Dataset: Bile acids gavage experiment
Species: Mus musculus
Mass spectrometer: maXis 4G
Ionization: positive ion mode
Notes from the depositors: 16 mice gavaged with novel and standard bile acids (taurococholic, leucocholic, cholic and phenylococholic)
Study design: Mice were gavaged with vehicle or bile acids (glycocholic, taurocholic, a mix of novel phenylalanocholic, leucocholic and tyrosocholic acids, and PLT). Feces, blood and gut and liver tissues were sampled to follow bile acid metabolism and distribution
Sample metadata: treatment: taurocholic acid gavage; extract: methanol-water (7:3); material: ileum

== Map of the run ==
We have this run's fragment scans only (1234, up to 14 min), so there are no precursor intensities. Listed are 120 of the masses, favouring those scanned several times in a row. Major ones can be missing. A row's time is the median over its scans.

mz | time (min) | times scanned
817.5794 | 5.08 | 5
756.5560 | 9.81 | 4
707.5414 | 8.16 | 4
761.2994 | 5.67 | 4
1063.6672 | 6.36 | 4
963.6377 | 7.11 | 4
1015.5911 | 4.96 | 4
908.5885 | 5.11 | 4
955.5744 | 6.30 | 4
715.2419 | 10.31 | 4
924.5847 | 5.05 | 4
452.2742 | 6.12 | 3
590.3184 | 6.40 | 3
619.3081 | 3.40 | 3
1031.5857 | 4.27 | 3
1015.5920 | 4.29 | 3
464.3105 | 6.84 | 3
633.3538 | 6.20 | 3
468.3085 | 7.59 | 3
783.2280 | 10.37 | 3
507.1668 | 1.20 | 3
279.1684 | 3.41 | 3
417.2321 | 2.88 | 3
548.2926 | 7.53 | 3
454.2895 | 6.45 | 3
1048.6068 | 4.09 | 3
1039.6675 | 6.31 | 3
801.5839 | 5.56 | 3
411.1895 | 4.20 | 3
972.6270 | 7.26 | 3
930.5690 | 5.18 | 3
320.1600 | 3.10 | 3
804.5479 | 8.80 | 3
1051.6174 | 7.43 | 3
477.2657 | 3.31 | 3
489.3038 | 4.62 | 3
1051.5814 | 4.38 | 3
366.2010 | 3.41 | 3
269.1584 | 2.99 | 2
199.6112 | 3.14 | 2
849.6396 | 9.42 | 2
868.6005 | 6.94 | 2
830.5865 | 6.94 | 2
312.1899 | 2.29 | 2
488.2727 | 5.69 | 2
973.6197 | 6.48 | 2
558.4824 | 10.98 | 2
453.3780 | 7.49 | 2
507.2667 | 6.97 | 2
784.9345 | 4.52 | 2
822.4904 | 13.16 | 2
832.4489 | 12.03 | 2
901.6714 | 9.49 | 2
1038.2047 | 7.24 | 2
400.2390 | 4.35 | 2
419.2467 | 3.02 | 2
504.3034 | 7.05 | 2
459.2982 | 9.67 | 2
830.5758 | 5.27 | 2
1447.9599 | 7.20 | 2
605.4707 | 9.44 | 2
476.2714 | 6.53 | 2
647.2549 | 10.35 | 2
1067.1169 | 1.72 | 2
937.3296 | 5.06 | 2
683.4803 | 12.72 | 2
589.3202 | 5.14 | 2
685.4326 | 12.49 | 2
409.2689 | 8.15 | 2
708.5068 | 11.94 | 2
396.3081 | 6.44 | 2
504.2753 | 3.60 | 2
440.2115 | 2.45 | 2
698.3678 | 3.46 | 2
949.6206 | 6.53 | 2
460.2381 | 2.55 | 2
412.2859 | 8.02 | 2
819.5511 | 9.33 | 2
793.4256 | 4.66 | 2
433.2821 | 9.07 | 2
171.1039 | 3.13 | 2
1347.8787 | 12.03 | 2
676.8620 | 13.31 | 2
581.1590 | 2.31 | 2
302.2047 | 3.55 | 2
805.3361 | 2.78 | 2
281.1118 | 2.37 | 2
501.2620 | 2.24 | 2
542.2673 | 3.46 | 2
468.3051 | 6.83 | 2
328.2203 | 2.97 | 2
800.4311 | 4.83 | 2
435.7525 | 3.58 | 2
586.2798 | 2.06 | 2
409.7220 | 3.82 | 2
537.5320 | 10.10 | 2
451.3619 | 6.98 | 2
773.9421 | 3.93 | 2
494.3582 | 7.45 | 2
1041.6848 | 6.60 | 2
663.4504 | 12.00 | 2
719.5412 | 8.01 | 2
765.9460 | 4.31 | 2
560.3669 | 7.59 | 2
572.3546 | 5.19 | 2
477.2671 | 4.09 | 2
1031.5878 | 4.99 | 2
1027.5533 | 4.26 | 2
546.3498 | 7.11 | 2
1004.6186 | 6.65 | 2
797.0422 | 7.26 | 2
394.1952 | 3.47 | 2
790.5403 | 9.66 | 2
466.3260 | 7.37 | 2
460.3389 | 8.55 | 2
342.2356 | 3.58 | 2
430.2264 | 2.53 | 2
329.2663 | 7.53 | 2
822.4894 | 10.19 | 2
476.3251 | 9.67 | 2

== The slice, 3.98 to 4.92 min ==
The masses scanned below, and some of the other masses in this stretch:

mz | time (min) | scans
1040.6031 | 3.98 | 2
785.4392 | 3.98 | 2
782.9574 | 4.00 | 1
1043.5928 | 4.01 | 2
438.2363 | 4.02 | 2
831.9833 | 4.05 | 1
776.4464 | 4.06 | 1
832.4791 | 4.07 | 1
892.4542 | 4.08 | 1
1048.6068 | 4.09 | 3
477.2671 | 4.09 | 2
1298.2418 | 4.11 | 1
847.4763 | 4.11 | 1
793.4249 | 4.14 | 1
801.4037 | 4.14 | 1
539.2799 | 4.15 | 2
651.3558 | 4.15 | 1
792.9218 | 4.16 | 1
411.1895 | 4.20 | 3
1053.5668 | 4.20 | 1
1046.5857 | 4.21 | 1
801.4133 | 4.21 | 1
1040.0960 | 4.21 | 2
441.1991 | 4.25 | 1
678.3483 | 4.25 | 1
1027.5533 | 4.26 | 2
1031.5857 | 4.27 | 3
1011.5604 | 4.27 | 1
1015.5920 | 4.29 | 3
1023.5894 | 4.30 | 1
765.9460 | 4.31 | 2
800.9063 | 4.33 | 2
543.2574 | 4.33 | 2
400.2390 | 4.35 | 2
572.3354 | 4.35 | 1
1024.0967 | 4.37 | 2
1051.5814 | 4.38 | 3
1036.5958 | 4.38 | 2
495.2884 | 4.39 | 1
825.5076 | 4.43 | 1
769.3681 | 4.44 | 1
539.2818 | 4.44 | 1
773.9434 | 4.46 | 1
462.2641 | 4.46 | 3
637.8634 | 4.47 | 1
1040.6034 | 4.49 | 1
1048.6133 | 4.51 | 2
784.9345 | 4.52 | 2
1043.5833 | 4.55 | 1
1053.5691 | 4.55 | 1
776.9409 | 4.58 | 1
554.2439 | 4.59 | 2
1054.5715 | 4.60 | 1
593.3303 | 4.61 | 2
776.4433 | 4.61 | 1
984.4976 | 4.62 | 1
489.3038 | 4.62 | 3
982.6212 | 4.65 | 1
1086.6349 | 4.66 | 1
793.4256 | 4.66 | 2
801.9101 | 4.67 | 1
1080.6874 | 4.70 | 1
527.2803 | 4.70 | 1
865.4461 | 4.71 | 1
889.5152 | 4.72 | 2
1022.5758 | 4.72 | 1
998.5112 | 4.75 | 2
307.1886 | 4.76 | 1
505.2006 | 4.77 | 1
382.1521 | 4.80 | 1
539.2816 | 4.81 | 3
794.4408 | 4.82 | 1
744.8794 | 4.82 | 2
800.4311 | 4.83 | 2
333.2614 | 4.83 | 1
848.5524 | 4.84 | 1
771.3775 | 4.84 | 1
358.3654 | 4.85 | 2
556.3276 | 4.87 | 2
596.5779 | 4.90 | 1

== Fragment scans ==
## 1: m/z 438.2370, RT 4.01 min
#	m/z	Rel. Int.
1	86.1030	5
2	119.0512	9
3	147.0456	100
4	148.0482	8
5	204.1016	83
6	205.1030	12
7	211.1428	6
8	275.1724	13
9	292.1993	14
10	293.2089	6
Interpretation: Ion formula probably C25H32N3O4+. This scan alone may not settle the call. Much of the strong signal is not assigned to this ion.

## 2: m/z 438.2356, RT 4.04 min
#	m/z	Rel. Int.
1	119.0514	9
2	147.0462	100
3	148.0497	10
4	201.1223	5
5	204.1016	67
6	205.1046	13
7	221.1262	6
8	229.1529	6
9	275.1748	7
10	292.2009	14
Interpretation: Ion formula C25H32N3O4+; adduct and structure open. This scan alone may not settle the call.

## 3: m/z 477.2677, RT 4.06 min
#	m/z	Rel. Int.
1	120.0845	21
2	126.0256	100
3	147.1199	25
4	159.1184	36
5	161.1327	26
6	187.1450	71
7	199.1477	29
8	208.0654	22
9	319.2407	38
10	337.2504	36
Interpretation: Ion formula C24H37N4O6+; adduct and structure open. This scan alone may not settle the call.

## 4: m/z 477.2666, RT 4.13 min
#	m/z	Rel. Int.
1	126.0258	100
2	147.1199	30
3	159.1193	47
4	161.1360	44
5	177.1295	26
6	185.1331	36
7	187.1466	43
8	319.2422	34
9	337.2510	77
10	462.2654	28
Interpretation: Ion formula probably C24H37N4O6+. This scan alone may not settle the call.

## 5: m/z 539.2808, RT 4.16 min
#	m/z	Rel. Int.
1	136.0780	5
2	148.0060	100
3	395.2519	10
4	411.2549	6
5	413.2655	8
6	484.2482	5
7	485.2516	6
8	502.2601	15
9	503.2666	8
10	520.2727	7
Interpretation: [M+Na]+ of C26H45NO7S; probably Taurocholic acid, CC(CCC(=O)NCCS(=O)(=O)O)C1CCC2C3C(O)CC4CC(O)CCC4(C)C3CC(O)C12C or a near isomer. The selected precursor is its M+1 isotope peak.

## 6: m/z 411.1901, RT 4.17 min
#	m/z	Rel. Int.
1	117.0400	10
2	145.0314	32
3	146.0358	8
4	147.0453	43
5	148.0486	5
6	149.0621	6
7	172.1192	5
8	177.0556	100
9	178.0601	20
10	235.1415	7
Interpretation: [M+H]+ of C23H26N2O5, probably COc1cc(C=CC(=O)NCCCCNC(=O)C=Cc2ccc(O)cc2)ccc1O.
Candidates for C23H26N2O5 [M+H]+, with the chance of each: COc1cc(C=CC(=O)NCCCCNC(=O)C=Cc2ccc(O)cc2)ccc1O 0.76; not listed 0.24
Peaks: 177.0556 = C10H9O3+ feruloyl acylium; 147.0453 = C9H7O2+ coumaroyl acylium

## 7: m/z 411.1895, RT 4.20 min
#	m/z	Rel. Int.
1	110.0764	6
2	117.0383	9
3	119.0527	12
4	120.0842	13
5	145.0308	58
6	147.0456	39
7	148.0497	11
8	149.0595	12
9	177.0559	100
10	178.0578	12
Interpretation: Ion formula probably C23H27N2O5+. This scan alone may not settle the call. Much of the strong signal is not assigned to this ion.

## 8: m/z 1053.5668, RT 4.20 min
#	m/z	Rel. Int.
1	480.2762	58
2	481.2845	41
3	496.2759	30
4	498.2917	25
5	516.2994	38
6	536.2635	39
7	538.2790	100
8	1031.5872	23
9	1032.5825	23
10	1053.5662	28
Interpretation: Ion formula C52H90N2NaO14S2+; adduct and structure open. This scan alone may not settle the call.

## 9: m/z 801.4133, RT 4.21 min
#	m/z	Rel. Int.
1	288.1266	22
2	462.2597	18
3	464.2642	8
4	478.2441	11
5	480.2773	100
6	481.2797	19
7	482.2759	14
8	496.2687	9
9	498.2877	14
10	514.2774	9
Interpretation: Ion formula probably C43H57N6O9+.
Candidates for C43H56N6O9 [M+H]+, with the chance of each: CC(=O)NC(Cc1ccc(O)cc1)C(=O)NC(C(=O)NC(Cc1ccccc1)C(O)C(=O)NC1Cc2ccc(cc2)OCCCNC(=O)C(C(C)C)NC1=O)C(C)C 0.40; CC(NC(=O)OCc1ccccc1)C(=O)NC(C(=O)NC(Cc1ccccc1)C(O)C(=O)NC1Cc2ccc(cc2)OCCCNC(=O)C(C(C)C)NC1=O)C(C)C 0.07; not listed 0.53

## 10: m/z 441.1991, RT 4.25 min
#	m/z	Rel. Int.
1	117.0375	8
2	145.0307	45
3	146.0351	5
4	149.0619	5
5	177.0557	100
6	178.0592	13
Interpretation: Tentatively Diferuloyl putrescine, COc1cc(C=CC(=O)NCCCCNC(=O)C=Cc2ccc(O)c(OC)c2)ccc1O or a related isomer (C24H28N2O6, [M+H]+). This scan alone may not settle the call.
Candidates for C24H28N2O6 [M+H]+, with the chance of each: Diferuloyl putrescine, COc1cc(C=CC(=O)NCCCCNC(=O)C=Cc2ccc(O)c(OC)c2)ccc1O 0.32; COc1cc(C=CC(=O)N(CCCCN)C(=O)C=Cc2ccc(O)c(OC)c2)ccc1O 0.03; not listed 0.65
Peaks: 177.0557 = C10H9O3+

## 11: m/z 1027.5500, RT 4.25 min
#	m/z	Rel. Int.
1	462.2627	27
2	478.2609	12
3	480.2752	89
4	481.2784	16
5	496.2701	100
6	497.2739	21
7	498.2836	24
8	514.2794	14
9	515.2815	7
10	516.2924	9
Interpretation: Ion formula probably C52H87N2O14S2+. This scan alone may not settle the call.
Peaks: 516.2924 = C36H38NO2+; 514.2794 = C33H40NO2S+; 498.2836 = C33H40NOS+

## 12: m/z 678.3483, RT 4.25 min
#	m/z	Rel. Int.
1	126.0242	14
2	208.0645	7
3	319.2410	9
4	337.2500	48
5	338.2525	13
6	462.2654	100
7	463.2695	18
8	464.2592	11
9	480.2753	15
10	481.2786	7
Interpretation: Tentatively CC(CCC(=O)NCCS(=O)(=O)O)C1CCC2C3C(O)CC4CC(OC5OC(CO)C(O)C(O)C5O)CCC4(C)C3CC(O)C12C or a related isomer (C32H55NO12S, [M+H]+). Class: Steroids and steroid derivatives.
Candidates for C32H55NO12S [M+H]+, with the chance of each: CC(CCC(=O)NCCS(=O)(=O)O)C1CCC2C3C(O)CC4CC(OC5OC(CO)C(O)C(O)C5O)CCC4(C)C3CC(O)C12C 0.43; not listed 0.57
Peaks: 480.2753 = C29H38NO5+; 464.2592 = C26H40O5S+•; 208.0645 = C7H14NO4S+

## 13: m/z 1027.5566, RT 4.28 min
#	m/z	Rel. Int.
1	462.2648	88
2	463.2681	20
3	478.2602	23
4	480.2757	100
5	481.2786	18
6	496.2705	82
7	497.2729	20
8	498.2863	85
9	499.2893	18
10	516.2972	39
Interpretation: Ion formula probably C52H87N2O14S2+. This spectrum alone may not be enough to confirm it.
Peaks: 462.2648 = C29H36NO4+

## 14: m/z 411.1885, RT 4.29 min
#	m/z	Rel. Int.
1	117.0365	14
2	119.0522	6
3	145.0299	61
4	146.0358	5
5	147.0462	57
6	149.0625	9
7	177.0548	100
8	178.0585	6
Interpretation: [M+H]+ of C23H26N2O5; best candidate, uncertain: COc1cc(C=CC(=O)NCCCCNC(=O)C=Cc2ccc(O)cc2)ccc1O. This scan alone may not settle the call.
Candidates for C23H26N2O5 [M+H]+, with the chance of each: COc1cc(C=CC(=O)NCCCCNC(=O)C=Cc2ccc(O)cc2)ccc1O 0.69; Coumaroyl feruloylputrescine, COc1cc(C=CC(=O)N(CCCCN)C(=O)C=Cc2ccc(O)cc2)ccc1O 0.04; not listed 0.27
Peaks: 177.0548 = C10H9O3+; 145.0299 = C9H5O2+

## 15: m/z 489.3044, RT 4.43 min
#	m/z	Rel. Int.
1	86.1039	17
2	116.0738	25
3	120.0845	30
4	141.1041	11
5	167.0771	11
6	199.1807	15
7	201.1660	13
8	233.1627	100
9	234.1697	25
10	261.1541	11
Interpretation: C26H41N4O5+; most likely C26H40N4O5 as [M+H]+. No structure assigned.
Candidates for C26H40N4O5 [M+H]+, with the chance of each: CCC(C)C(NC(=O)C(CC(C)C)NC(=O)C(N)Cc1ccccc1)C(=O)N1CCCC1C(=O)O (in silico) 0.04; CC(C)CC(NC(=O)C(N)Cc1ccccc1)C(=O)NC(CC(C)C)C(=O)N1CCCC1C(=O)O (in silico) 0.03; CCC(C)C(NC(=O)C(N)Cc1ccccc1)C(=O)NC(CC(C)C)C(=O)N1CCCC1C(=O)O (in silico) 0.03; not listed 0.90
Peaks: 199.1807 = C11H23N2O+

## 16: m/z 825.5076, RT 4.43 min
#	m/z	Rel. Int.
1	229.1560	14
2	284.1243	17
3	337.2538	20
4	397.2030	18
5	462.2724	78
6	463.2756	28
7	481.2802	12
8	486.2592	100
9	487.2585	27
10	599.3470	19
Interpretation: Formula: undetermined. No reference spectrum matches.

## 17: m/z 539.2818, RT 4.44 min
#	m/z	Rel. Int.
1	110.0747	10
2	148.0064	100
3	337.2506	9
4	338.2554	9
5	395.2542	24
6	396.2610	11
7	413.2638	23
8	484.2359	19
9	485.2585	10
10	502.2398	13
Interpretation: [M+Na]+ of C26H45NO7S; probably Taurocholic acid, CC(CCC(=O)NCCS(=O)(=O)O)C1CCC2C3C(O)CC4CC(O)CCC4(C)C3CC(O)C12C or a near isomer. The selected precursor is its M+1 isotope peak.

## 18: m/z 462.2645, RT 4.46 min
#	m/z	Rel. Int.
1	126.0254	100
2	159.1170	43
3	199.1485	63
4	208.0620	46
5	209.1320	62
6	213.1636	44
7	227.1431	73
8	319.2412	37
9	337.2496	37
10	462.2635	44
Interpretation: Ion formula C26H40NO4S+; adduct and structure open. Another ion of the same compound would help confirm this.

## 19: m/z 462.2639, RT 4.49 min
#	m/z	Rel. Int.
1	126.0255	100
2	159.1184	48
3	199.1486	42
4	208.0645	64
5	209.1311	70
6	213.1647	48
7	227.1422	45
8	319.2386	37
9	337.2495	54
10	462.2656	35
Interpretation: Ion formula C26H40NO4S+; adduct and structure open. Another ion of the same compound would help confirm this.

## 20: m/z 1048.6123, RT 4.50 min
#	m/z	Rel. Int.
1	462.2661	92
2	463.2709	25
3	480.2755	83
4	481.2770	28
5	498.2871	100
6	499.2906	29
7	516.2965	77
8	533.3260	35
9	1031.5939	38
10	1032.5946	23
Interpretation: Ion formula probably C52H94N3O14S2+. Another ion of the same compound would help confirm this.
Peaks: 1031.5939 = C52H91N2O14S2+ (NH3 lost)

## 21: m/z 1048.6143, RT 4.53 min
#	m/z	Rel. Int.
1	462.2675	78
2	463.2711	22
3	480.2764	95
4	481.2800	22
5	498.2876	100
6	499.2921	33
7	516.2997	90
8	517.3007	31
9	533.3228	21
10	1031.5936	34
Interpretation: Ion formula probably C52H94N3O14S2+. Another ion of the same compound would help confirm this.
Peaks: 1031.5936 = C52H91N2O14S2+ (NH3 lost)

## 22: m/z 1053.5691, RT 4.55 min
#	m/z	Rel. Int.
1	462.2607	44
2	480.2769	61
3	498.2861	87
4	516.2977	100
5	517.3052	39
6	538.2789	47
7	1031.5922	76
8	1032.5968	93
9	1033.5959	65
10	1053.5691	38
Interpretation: Ion formula probably C52H90N2NaO14S2+.

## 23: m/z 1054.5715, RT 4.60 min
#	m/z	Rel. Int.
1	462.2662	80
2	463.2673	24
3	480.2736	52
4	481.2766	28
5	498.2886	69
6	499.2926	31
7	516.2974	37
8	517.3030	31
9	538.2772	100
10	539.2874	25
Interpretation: Ion formula probably C52H90N2NaO14S2+. The selected precursor is its M+1 isotope peak.

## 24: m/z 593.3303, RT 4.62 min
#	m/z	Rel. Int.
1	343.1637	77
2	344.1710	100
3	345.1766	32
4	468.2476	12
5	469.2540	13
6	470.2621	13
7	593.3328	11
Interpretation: C33H45N4O6+; most likely C33H44N4O6 as [M+H]+. No structure assigned.
Candidates for C33H44N4O6 [M+H]+, with the chance of each: CCC1=C(C)C(Cc2[nH]c(C=C3N=C(CC4NC(=O)C(C)C4CC)C(C)=C3CCC(=O)O)c(CCC(=O)O)c2C)NC1=O (in silico) 0.16; not listed 0.84
Peaks: 593.3328 = C33H45N4O6+ (precursor); 344.1710 = C14H24N4O6+•; 343.1637 = C14H23N4O6+

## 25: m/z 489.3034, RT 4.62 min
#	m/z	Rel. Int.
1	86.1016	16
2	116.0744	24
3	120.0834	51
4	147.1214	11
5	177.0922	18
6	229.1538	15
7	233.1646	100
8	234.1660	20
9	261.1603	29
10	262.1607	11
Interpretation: C26H41N4O5+; most likely C26H40N4O5 as [M+H]+. No structure assigned.

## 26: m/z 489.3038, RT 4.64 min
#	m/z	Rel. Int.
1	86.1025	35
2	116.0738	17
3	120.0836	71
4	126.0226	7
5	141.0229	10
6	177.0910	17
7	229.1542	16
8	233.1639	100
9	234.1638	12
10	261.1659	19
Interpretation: C26H41N4O5+; most likely C26H40N4O5 as [M+H]+. No structure assigned.

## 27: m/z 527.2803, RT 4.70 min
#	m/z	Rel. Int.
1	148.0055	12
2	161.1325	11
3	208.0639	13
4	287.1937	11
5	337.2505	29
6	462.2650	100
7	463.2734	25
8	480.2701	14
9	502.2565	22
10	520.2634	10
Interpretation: Fragments with one fitting formula: 161.1325 C12H17+. Formula: undetermined. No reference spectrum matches.

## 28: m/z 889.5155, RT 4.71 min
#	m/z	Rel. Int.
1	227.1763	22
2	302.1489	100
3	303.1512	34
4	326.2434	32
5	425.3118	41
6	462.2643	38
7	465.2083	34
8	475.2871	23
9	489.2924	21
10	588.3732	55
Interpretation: Tentatively CC(C)CC(N)C(=O)NC(CC(C)C)C(=O)NC(C(=O)NC(C(=O)NC(Cc1ccc(O)cc1)C(=O)N1CCCC1C(=O)NC(Cc1c[nH]c2ccccc12)C(=O)O)C(C)C)C(C)C or a related isomer (C47H68N8O9, [M+H]+). This scan alone may not settle the call.
Peaks: 425.3118 = C21H45O8+; 326.2434 = C15H30N6O2+•; 227.1763 = C12H23N2O2+

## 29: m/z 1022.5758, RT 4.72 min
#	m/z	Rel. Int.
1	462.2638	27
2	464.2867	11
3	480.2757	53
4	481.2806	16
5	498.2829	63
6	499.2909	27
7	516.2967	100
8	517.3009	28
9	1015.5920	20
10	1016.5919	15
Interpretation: Ion formula probably C52H90N2NaO12S2+. The selected precursor is its M+1 isotope peak.

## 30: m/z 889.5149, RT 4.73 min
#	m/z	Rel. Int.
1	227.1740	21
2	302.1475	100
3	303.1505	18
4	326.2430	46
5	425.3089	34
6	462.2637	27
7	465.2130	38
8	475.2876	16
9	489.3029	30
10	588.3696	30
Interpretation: Tentatively CC(C)CC(N)C(=O)NC(CC(C)C)C(=O)NC(C(=O)NC(C(=O)NC(Cc1ccc(O)cc1)C(=O)N1CCCC1C(=O)NC(Cc1c[nH]c2ccccc12)C(=O)O)C(C)C)C(C)C or a related isomer (C47H68N8O9, [M+H]+).
Peaks: 425.3089 = C17H41N6O6+; 326.2430 = C15H30N6O2+•; 302.1475 = C11H20N5O5+; 227.1740 = C8H19N8+

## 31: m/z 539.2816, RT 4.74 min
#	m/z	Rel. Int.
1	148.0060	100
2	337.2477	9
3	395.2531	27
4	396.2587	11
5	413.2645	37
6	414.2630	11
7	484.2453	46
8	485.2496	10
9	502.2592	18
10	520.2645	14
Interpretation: Ion formula probably C26H45NNaO7S+. The selected precursor is its M+1 isotope peak.

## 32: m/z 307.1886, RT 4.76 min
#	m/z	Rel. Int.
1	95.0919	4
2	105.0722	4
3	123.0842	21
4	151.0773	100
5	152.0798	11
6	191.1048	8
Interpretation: Ion formula probably C18H27O4+. This scan alone may not settle the call. Much of the strong signal is not assigned to this ion.

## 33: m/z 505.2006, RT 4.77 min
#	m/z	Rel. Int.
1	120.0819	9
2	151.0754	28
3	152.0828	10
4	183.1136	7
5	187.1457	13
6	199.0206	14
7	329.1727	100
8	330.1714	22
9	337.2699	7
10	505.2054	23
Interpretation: C24H34NaO10+; most likely C24H34O10 as [M+Na]+. No structure assigned. This scan alone may not settle the call.
Peaks: 505.2054 = C24H34NaO10+ (precursor); 329.1727 = C18H26NaO4+; 151.0754 = C9H11O2+

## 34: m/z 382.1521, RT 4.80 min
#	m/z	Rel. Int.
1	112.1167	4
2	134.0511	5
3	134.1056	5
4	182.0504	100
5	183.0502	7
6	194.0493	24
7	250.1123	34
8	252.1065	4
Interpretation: [M+H]+ of C16H23N5O4S, probably CSc1nc(NCC=C(C)C)c2ncn(C3OC(CO)C(O)C3O)c2n1.
Candidates for C16H23N5O4S [M+H]+, with the chance of each: CSc1nc(NCC=C(C)C)c2ncn(C3OC(CO)C(O)C3O)c2n1 0.73; not listed 0.27
Peaks: 252.1065 = C13H18NO2S+; 182.0504 = C6H8N5S+

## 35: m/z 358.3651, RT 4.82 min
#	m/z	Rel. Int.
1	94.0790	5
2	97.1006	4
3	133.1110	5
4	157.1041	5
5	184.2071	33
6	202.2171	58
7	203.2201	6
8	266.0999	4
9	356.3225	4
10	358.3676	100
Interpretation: C22H48NO2+; most likely C22H48NO2 as [M]+. No structure assigned. This scan alone may not settle the call.
Candidates for C22H48NO2 [M]+, with the chance of each: C[N+](C)(CCCCCCCCCCO)CCCCCCCCCCO (in silico) 0.17; not listed 0.83
Peaks: 358.3676 = C22H48NO2+ (precursor); 202.2171 = C12H28NO+; 184.2071 = C12H26N+; 97.1006 = C7H13+

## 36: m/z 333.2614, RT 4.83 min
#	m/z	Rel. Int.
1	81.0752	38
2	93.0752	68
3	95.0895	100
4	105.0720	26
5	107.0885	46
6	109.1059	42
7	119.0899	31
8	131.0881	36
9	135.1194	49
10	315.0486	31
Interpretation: Ion formula C18H37O5+; adduct and structure open. This scan alone may not settle the call. Much of the strong signal is not assigned to this ion.

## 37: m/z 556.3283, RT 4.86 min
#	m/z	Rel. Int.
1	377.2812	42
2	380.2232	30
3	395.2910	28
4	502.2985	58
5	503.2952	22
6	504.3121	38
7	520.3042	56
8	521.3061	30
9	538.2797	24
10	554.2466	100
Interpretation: Ion formula probably C29H50NO7S+. This scan alone may not settle the call.

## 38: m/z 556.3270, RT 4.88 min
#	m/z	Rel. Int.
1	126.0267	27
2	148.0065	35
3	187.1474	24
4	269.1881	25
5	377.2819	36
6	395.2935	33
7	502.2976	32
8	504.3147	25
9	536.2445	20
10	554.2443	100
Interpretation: Ion formula probably C29H50NO7S+.

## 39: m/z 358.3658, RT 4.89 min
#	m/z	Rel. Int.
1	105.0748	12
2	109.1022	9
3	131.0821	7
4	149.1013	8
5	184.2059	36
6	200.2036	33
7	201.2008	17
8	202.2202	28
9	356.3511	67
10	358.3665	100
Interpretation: Fragments with one fitting formula: 131.0821 C5H11N2O2+, 109.1022 C8H13+. Formula: undetermined. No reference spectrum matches.

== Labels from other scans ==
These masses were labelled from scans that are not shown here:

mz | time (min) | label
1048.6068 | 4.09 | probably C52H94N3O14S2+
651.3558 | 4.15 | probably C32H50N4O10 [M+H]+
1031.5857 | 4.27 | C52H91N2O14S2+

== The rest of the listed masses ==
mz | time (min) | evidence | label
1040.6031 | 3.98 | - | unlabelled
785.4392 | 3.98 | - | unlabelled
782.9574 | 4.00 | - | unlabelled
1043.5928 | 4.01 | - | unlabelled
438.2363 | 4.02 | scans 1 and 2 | tentatively C25H32N3O4+ (the spectrum may be mixed)
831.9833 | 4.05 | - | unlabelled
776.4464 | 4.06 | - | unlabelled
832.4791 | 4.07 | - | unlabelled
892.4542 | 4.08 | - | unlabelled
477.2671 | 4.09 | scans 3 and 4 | probably C24H37N4O6+
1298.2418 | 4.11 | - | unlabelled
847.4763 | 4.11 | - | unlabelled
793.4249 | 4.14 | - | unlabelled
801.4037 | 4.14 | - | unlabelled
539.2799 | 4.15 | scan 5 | perhaps an isotope peak of C26H45NNaO7S+
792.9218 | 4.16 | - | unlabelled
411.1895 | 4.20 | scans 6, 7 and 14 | likely COc1cc(C=CC(=O)NCCCCNC(=O)C=Cc2ccc(O)cc2)ccc1O, C23H26N2O5 [M+H]+
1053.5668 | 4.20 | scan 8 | probably C52H90N2NaO14S2+
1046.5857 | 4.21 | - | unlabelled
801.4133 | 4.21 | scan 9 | tentatively C43H57N6O9+
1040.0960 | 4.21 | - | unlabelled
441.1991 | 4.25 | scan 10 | tentatively Diferuloyl putrescine or an isomer, C24H28N2O6 [M+H]+
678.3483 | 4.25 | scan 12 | tentatively CC(CCC(=O)NCCS(=O)(=O)O)C1CCC2C3C(O)CC4CC(OC5OC(CO)C(O)C(O)C5O)CCC4(C)C3CC(O)C12C or an isomer, C32H55NO12S [M+H]+
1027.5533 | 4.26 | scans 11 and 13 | tentatively C52H87N2O14S2+
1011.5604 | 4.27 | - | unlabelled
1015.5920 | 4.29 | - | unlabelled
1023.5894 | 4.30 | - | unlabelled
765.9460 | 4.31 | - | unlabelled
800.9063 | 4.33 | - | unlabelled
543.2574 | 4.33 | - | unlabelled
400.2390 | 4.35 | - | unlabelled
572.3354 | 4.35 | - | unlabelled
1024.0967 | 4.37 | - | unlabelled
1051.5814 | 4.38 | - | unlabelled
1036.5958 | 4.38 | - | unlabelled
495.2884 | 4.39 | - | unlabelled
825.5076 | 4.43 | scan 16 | unlabelled
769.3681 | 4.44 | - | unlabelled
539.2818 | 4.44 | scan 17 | perhaps an isotope peak of C26H45NNaO7S+
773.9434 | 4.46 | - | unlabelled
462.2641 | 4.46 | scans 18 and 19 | probably C26H40NO4S+
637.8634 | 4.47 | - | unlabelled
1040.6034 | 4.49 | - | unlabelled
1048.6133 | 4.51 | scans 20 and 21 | tentatively C52H94N3O14S2+
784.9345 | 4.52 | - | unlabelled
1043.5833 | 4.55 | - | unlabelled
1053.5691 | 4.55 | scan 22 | tentatively C52H90N2NaO14S2+
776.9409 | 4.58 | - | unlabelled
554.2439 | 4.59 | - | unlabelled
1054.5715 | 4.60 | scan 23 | perhaps an isotope peak of C52H90N2NaO14S2+
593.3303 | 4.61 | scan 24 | probably C33H44N4O6 [M+H]+
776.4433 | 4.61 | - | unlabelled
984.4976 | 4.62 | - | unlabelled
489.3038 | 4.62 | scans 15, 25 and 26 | probably C26H40N4O5 [M+H]+
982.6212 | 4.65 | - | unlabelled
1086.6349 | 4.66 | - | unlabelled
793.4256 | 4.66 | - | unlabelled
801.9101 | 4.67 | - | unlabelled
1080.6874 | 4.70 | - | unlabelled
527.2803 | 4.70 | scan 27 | unlabelled
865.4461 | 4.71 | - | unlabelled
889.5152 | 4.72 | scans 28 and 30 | tentatively CC(C)CC(N)C(=O)NC(CC(C)C)C(=O)NC(C(=O)NC(C(=O)NC(Cc1ccc(O)cc1)C(=O)N1CCCC1C(=O)NC(Cc1c[nH]c2ccccc12)C(=O)O)C(C)C)C(C)C or an isomer, C47H68N8O9 [M+H]+
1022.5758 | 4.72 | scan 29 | perhaps an isotope peak of C52H90N2NaO12S2+
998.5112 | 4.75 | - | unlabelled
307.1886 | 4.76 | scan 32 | tentatively C18H27O4+ (the spectrum may be mixed)
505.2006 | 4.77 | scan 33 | probably C24H34O10 [M+Na]+
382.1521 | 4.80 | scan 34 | likely CSc1nc(NCC=C(C)C)c2ncn(C3OC(CO)C(O)C3O)c2n1, C16H23N5O4S [M+H]+
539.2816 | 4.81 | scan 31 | perhaps an isotope peak of C26H45NNaO7S+
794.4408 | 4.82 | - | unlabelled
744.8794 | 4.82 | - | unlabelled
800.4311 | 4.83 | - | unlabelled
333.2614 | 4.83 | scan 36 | probably C18H37O5+ (the spectrum may be mixed)
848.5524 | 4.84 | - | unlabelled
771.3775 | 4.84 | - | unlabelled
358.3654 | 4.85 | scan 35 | probably C22H48NO2 [M]+
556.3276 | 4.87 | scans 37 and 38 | tentatively C29H50NO7S+
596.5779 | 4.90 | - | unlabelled